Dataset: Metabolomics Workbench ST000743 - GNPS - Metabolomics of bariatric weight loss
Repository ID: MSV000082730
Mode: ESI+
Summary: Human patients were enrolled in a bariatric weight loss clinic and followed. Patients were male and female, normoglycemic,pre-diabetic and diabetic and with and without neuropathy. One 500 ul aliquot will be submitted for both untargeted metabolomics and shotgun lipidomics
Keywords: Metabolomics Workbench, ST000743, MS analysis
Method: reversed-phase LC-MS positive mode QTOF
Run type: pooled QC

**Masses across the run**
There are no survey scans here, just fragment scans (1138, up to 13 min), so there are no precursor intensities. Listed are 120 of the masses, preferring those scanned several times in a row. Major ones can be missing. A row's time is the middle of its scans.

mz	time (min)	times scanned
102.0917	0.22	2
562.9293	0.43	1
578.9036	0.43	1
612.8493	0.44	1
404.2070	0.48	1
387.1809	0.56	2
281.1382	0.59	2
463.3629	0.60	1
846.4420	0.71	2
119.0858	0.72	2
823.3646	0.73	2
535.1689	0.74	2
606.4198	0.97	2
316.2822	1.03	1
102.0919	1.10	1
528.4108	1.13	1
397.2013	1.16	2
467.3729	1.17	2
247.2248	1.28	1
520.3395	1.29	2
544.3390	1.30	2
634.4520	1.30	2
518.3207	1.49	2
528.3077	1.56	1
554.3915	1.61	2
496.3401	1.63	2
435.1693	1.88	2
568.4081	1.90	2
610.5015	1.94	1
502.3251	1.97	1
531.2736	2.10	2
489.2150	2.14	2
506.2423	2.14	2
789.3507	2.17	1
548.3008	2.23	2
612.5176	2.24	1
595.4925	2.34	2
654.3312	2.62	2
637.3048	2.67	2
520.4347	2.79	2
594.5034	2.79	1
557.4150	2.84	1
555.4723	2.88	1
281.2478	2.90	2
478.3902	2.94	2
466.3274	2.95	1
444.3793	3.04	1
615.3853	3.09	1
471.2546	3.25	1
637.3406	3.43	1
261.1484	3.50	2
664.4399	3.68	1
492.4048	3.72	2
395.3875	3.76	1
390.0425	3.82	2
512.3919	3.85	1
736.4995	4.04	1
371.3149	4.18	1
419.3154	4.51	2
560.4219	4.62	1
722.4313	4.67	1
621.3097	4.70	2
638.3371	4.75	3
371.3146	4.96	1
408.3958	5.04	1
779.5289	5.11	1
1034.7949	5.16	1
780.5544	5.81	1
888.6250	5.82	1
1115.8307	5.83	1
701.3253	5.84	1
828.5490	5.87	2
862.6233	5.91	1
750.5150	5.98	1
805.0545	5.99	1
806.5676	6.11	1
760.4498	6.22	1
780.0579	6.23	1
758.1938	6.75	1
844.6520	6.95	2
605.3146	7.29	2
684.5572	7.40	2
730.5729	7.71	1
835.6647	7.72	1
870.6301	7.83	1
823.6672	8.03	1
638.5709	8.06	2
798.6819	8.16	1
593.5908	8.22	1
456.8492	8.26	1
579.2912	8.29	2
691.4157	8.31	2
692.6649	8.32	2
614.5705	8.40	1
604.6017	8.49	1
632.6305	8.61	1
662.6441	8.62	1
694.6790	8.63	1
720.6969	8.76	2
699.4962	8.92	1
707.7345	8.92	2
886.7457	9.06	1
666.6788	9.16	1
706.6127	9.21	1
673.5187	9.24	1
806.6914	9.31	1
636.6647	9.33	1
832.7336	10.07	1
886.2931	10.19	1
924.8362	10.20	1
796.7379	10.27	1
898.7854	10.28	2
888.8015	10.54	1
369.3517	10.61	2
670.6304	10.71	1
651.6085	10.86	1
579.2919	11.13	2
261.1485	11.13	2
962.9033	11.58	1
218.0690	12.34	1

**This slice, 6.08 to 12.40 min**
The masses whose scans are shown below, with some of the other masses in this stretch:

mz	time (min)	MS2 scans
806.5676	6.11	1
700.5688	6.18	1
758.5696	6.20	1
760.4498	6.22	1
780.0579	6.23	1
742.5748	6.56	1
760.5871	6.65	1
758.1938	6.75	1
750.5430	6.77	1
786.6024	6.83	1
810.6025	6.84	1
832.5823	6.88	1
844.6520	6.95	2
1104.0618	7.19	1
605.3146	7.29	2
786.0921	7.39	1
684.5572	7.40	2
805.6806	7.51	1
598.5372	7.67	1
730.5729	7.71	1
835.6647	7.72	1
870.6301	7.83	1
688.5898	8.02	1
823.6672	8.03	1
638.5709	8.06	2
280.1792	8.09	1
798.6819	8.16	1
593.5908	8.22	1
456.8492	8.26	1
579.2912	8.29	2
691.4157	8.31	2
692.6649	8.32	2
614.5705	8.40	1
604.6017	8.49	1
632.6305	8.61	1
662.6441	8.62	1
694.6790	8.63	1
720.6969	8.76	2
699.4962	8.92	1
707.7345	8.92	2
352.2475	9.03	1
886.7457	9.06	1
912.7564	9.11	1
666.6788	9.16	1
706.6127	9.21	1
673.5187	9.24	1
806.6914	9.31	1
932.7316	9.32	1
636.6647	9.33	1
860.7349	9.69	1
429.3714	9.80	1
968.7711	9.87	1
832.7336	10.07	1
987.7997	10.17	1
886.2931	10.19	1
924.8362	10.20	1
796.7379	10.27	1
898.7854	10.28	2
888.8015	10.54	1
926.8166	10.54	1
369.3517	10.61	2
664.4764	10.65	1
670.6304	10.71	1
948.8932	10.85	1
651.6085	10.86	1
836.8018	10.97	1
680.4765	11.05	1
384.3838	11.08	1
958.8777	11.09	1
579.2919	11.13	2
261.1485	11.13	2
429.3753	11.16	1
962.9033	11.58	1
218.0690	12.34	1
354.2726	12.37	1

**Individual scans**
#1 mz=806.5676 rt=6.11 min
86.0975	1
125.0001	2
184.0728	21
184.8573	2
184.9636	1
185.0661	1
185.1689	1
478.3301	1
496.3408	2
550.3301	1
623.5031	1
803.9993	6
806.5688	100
Fragments are those of a phosphatidylcholine. Mass fits PC 38:6, C46H80NO8P, as [M+H]+.
Peaks: 806.5688 C46H81NO8P+ precursor; 550.3301 C30H49NO6P+; 184.0728 C5H15NO4P+; 125.0001 C2H6O4P+

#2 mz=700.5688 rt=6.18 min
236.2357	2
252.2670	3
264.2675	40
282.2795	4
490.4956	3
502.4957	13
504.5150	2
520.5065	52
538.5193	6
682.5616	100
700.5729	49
hexosylceramide; HexCer 18:1;O2/16:0; C40H77NO8; [M+H]+. Double-bond positions are not determined.
Peaks: 700.5729 C40H78NO8+ precursor; 682.5616 C40H76NO7+ (H2O lost); 538.5193 C34H68NO3+; 520.5065 C34H66NO2+; 502.4957 C34H64NO+; 264.2675 C18H34N+

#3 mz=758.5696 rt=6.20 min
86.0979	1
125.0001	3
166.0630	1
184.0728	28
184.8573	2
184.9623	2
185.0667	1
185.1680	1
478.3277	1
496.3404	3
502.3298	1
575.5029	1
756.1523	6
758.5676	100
Fragments are those of a phosphatidylcholine. Mass fits PC 34:2, C42H80NO8P, as [M+H]+. Sum composition; the individual chains are not resolved.
Peaks: 758.5676 C42H81NO8P+ precursor; 496.3404 C24H51NO7P+; 184.0728 C5H15NO4P+; 125.0001 C2H6O4P+

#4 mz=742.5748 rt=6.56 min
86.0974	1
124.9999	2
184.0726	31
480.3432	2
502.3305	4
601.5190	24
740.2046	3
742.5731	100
Lipid: PC O-34:3 (C42H80NO7P, [M+H]+). Sum composition; the individual chains are not resolved.
Peaks: 742.5731 C42H81NO7P+ precursor; 601.5190 C39H69O4+; 502.3305 C26H49NO6P+; 480.3432 C24H51NO6P+; 184.0726 C5H15NO4P+; 124.9999 C2H6O4P+

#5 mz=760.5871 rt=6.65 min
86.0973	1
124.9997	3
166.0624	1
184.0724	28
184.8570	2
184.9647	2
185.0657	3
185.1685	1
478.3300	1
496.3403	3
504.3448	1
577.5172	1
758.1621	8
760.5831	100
PC 34:1, C42H82NO8P, [M+H]+; phosphatidylcholine by its class-specific fragments.
Peaks: 760.5831 C42H83NO8P+ precursor; 577.5172 C37H69O4+; 504.3448 C26H51NO6P+; 496.3403 C24H51NO7P+; 184.0724 C5H15NO4P+; 124.9997 C2H6O4P+

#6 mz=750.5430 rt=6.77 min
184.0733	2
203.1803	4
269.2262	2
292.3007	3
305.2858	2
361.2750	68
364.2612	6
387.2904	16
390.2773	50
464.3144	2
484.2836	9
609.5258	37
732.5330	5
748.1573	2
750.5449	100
C43H77NO7P+; most likely C43H76NO7P as [M+H]+. No structure assigned. Likely class: Glycerophospholipids.
Peaks: 750.5449 C43H77NO7P+ precursor; 732.5330 C43H75NO6P+ (H2O lost); 609.5258 C41H69O3+; 484.2836 C25H43NO6P+; 387.2904 C25H39O3+; 292.3007 C20H38N+

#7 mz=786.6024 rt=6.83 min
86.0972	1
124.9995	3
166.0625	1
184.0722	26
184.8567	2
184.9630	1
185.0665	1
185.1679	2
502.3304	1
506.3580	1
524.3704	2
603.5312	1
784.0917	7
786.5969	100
PC 36:2, C44H84NO8P, [M+H]+; phosphatidylcholine by its class-specific fragments. Only the total of carbons and double bonds is known.
Peaks: 786.5969 C44H85NO8P+ precursor; 603.5312 C39H71O4+; 524.3704 C26H55NO7P+; 184.0722 C5H15NO4P+; 124.9995 C2H6O4P+; 86.0972 C5H12N+

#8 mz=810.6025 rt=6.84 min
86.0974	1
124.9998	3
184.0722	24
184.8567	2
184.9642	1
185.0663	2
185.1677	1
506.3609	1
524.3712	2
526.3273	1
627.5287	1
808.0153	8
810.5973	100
phosphatidylcholine; PC 38:4; C46H84NO8P; [M+H]+. Only the total of carbons and double bonds is known.
Peaks: 810.5973 C46H85NO8P+ precursor; 526.3273 C28H49NO6P+; 524.3712 C26H55NO7P+; 184.0722 C5H15NO4P+; 124.9998 C2H6O4P+

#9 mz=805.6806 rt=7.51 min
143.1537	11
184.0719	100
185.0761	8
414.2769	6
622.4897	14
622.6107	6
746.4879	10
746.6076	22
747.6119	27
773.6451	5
Best ion formula, uncertain: C45H94N2O7P+.
Peaks: 746.6076 C42H85NO7P+ (C3H9N lost); 622.6107 C40H80NO3+; 143.1537 C8H19N2+

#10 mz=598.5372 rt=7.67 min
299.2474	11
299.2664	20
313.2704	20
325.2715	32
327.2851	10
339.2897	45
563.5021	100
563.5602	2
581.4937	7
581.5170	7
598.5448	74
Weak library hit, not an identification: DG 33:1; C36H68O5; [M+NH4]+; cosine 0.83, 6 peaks. Tentative formulas, best first: C36H72NO5+, score 0.38.

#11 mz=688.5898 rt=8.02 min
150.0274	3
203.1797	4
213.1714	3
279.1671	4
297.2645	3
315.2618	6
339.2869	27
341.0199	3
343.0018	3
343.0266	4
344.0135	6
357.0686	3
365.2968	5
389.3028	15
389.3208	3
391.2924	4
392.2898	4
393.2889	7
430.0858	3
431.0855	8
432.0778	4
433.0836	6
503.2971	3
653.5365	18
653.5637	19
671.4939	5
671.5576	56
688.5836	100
C43H78NO5+; most likely C43H74O5 as [M+NH4]+. No structure assigned. A better scan would help confirm this.
Peaks: 688.5836 C43H78NO5+ precursor; 671.5576 C43H75O5+ (NH3 lost); 393.2889 C23H39NO4+•; 389.3028 C25H41O3+; 339.2869 C21H39O3+; 203.1797 C15H23+

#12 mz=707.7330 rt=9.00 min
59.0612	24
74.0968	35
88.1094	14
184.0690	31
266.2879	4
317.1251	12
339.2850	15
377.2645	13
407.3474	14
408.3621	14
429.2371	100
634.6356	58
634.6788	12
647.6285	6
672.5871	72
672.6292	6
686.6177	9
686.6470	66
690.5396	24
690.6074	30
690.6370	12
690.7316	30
Small ions: 74.0968 C4H12N+, 59.0612 C2H7N2+.

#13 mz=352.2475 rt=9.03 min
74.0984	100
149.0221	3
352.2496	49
The ion is C20H34NO4+. A better scan would help confirm this.

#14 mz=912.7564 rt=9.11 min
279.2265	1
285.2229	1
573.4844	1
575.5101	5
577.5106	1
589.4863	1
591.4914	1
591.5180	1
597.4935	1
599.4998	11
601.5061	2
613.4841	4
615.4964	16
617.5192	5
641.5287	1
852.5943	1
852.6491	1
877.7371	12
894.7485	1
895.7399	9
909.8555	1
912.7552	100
Best ion formula, uncertain: C57H100NO7+. What was isolated is the M+2 isotope of that ion.

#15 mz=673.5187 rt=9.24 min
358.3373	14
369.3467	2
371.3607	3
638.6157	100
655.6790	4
Reads as inorganic or metal-containing ion. A better scan would help confirm this.

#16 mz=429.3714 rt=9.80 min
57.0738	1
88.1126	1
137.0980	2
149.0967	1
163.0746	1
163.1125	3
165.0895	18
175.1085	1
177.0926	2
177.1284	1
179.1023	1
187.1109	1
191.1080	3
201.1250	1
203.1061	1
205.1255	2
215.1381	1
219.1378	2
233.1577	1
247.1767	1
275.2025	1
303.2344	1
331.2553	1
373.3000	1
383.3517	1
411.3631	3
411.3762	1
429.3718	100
The ion is C29H49O2+. A better scan would help confirm this.

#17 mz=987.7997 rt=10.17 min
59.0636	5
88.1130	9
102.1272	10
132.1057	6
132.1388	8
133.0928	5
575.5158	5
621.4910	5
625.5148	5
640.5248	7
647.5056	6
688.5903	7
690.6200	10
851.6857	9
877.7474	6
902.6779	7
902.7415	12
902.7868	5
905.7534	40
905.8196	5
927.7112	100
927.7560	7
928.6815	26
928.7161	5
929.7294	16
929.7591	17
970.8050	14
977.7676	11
Small ions: 132.1388 C7H18NO+, 102.1272 C6H16N+.

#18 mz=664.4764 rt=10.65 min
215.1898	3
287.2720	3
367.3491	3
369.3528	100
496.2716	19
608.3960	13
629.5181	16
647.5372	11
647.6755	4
Tentative formulas, best first: C38H66NO8+, score 0.12.

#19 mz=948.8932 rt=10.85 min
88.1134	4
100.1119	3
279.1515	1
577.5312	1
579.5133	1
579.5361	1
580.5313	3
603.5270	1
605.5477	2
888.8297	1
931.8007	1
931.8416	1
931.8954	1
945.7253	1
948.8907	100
Best ion formula, uncertain: C60H118NO6+.

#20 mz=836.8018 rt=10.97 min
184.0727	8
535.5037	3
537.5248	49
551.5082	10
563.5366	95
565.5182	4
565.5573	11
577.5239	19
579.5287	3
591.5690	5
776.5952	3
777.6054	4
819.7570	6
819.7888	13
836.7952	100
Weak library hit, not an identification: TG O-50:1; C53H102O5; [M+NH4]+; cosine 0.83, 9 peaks.

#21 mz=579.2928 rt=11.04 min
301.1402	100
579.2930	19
Best ion formula, uncertain: C32H44NaO8+. A better scan would help confirm this.
Peaks: 579.2930 C32H44NaO8+ precursor; 301.1402 C16H22NaO4+

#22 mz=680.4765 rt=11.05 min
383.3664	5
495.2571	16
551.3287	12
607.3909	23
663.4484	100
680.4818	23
Tentative formulas, best first: C44H62N3O3+, score 0.15. Losses from the precursor: NH3 to 663.4484.

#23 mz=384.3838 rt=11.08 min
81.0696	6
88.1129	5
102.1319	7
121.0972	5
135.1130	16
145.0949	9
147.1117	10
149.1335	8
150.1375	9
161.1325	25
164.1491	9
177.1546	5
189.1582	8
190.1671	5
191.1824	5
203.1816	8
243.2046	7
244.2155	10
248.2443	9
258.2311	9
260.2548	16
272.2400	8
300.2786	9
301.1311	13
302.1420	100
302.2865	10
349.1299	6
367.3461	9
Best ion formula, uncertain: C24H50NO2+.

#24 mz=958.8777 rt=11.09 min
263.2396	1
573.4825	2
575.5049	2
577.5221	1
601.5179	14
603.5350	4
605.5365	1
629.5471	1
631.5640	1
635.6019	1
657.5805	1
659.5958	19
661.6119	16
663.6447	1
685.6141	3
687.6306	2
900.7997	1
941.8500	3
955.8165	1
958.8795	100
triacylglycerol; TG 58:3; C61H112O6; [M+NH4]+.
Peaks: 958.8795 C61H116NO6+ precursor; 941.8500 C61H113O6+ (NH3 lost); 687.6306 C45H83O4+; 685.6141 C45H81O4+; 661.6119 C43H81O4+; 659.5958 C43H79O4+; 657.5805 C43H77O4+; 629.5471 C41H73O4+; 603.5350 C39H71O4+; 601.5179 C39H69O4+; 575.5049 C37H67O4+

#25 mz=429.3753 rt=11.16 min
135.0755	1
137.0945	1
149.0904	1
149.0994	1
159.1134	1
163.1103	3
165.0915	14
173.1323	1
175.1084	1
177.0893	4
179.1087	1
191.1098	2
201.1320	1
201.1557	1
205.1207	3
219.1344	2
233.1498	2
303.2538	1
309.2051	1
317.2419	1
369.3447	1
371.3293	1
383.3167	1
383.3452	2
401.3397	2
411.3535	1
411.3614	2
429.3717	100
Small ions: 173.1323 C13H17+, 165.0915 C10H13O2+.

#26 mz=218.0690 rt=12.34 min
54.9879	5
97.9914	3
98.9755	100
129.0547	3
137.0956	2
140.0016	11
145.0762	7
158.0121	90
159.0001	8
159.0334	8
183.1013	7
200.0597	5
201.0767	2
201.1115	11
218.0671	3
Likely calcium adduct ion: CaC7H16NO4+.

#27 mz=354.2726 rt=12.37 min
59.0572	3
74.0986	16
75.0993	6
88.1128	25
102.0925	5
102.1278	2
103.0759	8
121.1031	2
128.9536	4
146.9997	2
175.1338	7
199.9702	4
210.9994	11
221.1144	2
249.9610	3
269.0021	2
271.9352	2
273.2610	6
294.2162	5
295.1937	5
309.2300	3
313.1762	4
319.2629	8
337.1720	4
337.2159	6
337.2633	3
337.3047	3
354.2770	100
Small ions: 103.0759 C5H11O2+, 102.1278 C6H16N+, 88.1128 C5H14N+.

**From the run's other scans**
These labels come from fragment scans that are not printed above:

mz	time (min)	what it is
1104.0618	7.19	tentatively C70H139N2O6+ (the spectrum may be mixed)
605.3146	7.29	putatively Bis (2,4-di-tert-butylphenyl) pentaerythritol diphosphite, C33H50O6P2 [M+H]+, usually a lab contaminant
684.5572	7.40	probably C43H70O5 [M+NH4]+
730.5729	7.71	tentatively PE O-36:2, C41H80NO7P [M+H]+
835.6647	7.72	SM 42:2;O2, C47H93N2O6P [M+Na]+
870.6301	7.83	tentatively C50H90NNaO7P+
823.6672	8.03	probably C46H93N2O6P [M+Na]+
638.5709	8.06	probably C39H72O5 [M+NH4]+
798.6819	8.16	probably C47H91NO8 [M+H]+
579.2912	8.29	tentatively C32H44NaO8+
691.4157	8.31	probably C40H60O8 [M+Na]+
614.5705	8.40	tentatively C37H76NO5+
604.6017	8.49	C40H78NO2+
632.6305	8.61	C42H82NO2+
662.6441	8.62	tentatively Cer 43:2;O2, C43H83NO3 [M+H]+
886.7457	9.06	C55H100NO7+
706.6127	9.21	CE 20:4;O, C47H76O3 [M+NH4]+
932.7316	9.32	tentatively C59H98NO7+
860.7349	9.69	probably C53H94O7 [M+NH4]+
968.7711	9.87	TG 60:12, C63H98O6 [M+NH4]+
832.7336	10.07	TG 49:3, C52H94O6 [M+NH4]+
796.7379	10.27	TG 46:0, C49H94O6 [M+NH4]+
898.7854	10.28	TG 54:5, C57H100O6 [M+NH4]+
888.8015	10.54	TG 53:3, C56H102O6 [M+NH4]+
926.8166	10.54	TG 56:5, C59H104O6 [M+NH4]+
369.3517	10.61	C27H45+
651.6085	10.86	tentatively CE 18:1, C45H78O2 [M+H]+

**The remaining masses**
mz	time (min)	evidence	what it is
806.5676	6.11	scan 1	PC 38:6, C46H80NO8P [M+H]+
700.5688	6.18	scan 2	HexCer 18:1;O2/16:0, C40H77NO8 [M+H]+
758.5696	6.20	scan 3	PC 34:2, C42H80NO8P [M+H]+
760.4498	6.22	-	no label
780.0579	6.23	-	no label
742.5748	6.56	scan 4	PC O-34:3, C42H80NO7P [M+H]+
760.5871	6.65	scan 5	PC 34:1, C42H82NO8P [M+H]+
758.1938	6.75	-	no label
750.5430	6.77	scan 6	probably C43H76NO7P [M+H]+
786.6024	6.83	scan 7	PC 36:2, C44H84NO8P [M+H]+
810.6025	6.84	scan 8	PC 38:4, C46H84NO8P [M+H]+
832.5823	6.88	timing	probably [M+Na]+ of the molecule that gives 810.6025 (PC 38:4)
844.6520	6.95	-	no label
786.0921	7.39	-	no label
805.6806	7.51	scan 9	tentatively C45H94N2O7P+
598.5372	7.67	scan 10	no label
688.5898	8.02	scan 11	probably C43H74O5 [M+NH4]+
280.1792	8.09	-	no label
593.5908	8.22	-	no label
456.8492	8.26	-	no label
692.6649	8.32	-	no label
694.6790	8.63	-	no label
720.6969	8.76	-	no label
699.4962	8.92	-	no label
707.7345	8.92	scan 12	no label
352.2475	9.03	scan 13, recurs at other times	probably C20H34NO4+ (perhaps background, or a peak's tail)
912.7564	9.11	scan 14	perhaps an isotope peak of C57H100NO7+
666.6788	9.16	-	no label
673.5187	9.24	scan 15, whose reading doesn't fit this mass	no label
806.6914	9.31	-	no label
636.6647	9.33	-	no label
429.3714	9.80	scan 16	probably C29H49O2+
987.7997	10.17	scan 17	no label
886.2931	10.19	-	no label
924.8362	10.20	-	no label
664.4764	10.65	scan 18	no label
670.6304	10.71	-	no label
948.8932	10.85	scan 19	tentatively C60H118NO6+
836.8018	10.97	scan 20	no label
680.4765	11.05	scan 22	no label
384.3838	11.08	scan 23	tentatively C24H50NO2+
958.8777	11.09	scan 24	TG 58:3, C61H112O6 [M+NH4]+
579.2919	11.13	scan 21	tentatively C32H44NaO8+
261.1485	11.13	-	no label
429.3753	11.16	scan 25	no label
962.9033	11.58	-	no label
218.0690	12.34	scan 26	probably a calcium adduct ion
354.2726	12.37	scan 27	no label

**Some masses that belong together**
- At 6.84 min, 2 masses probably come from one molecule, PC 38:4 (C46H84NO8P): 810.6025 [M+H]+ and 832.5823 [M+Na]+.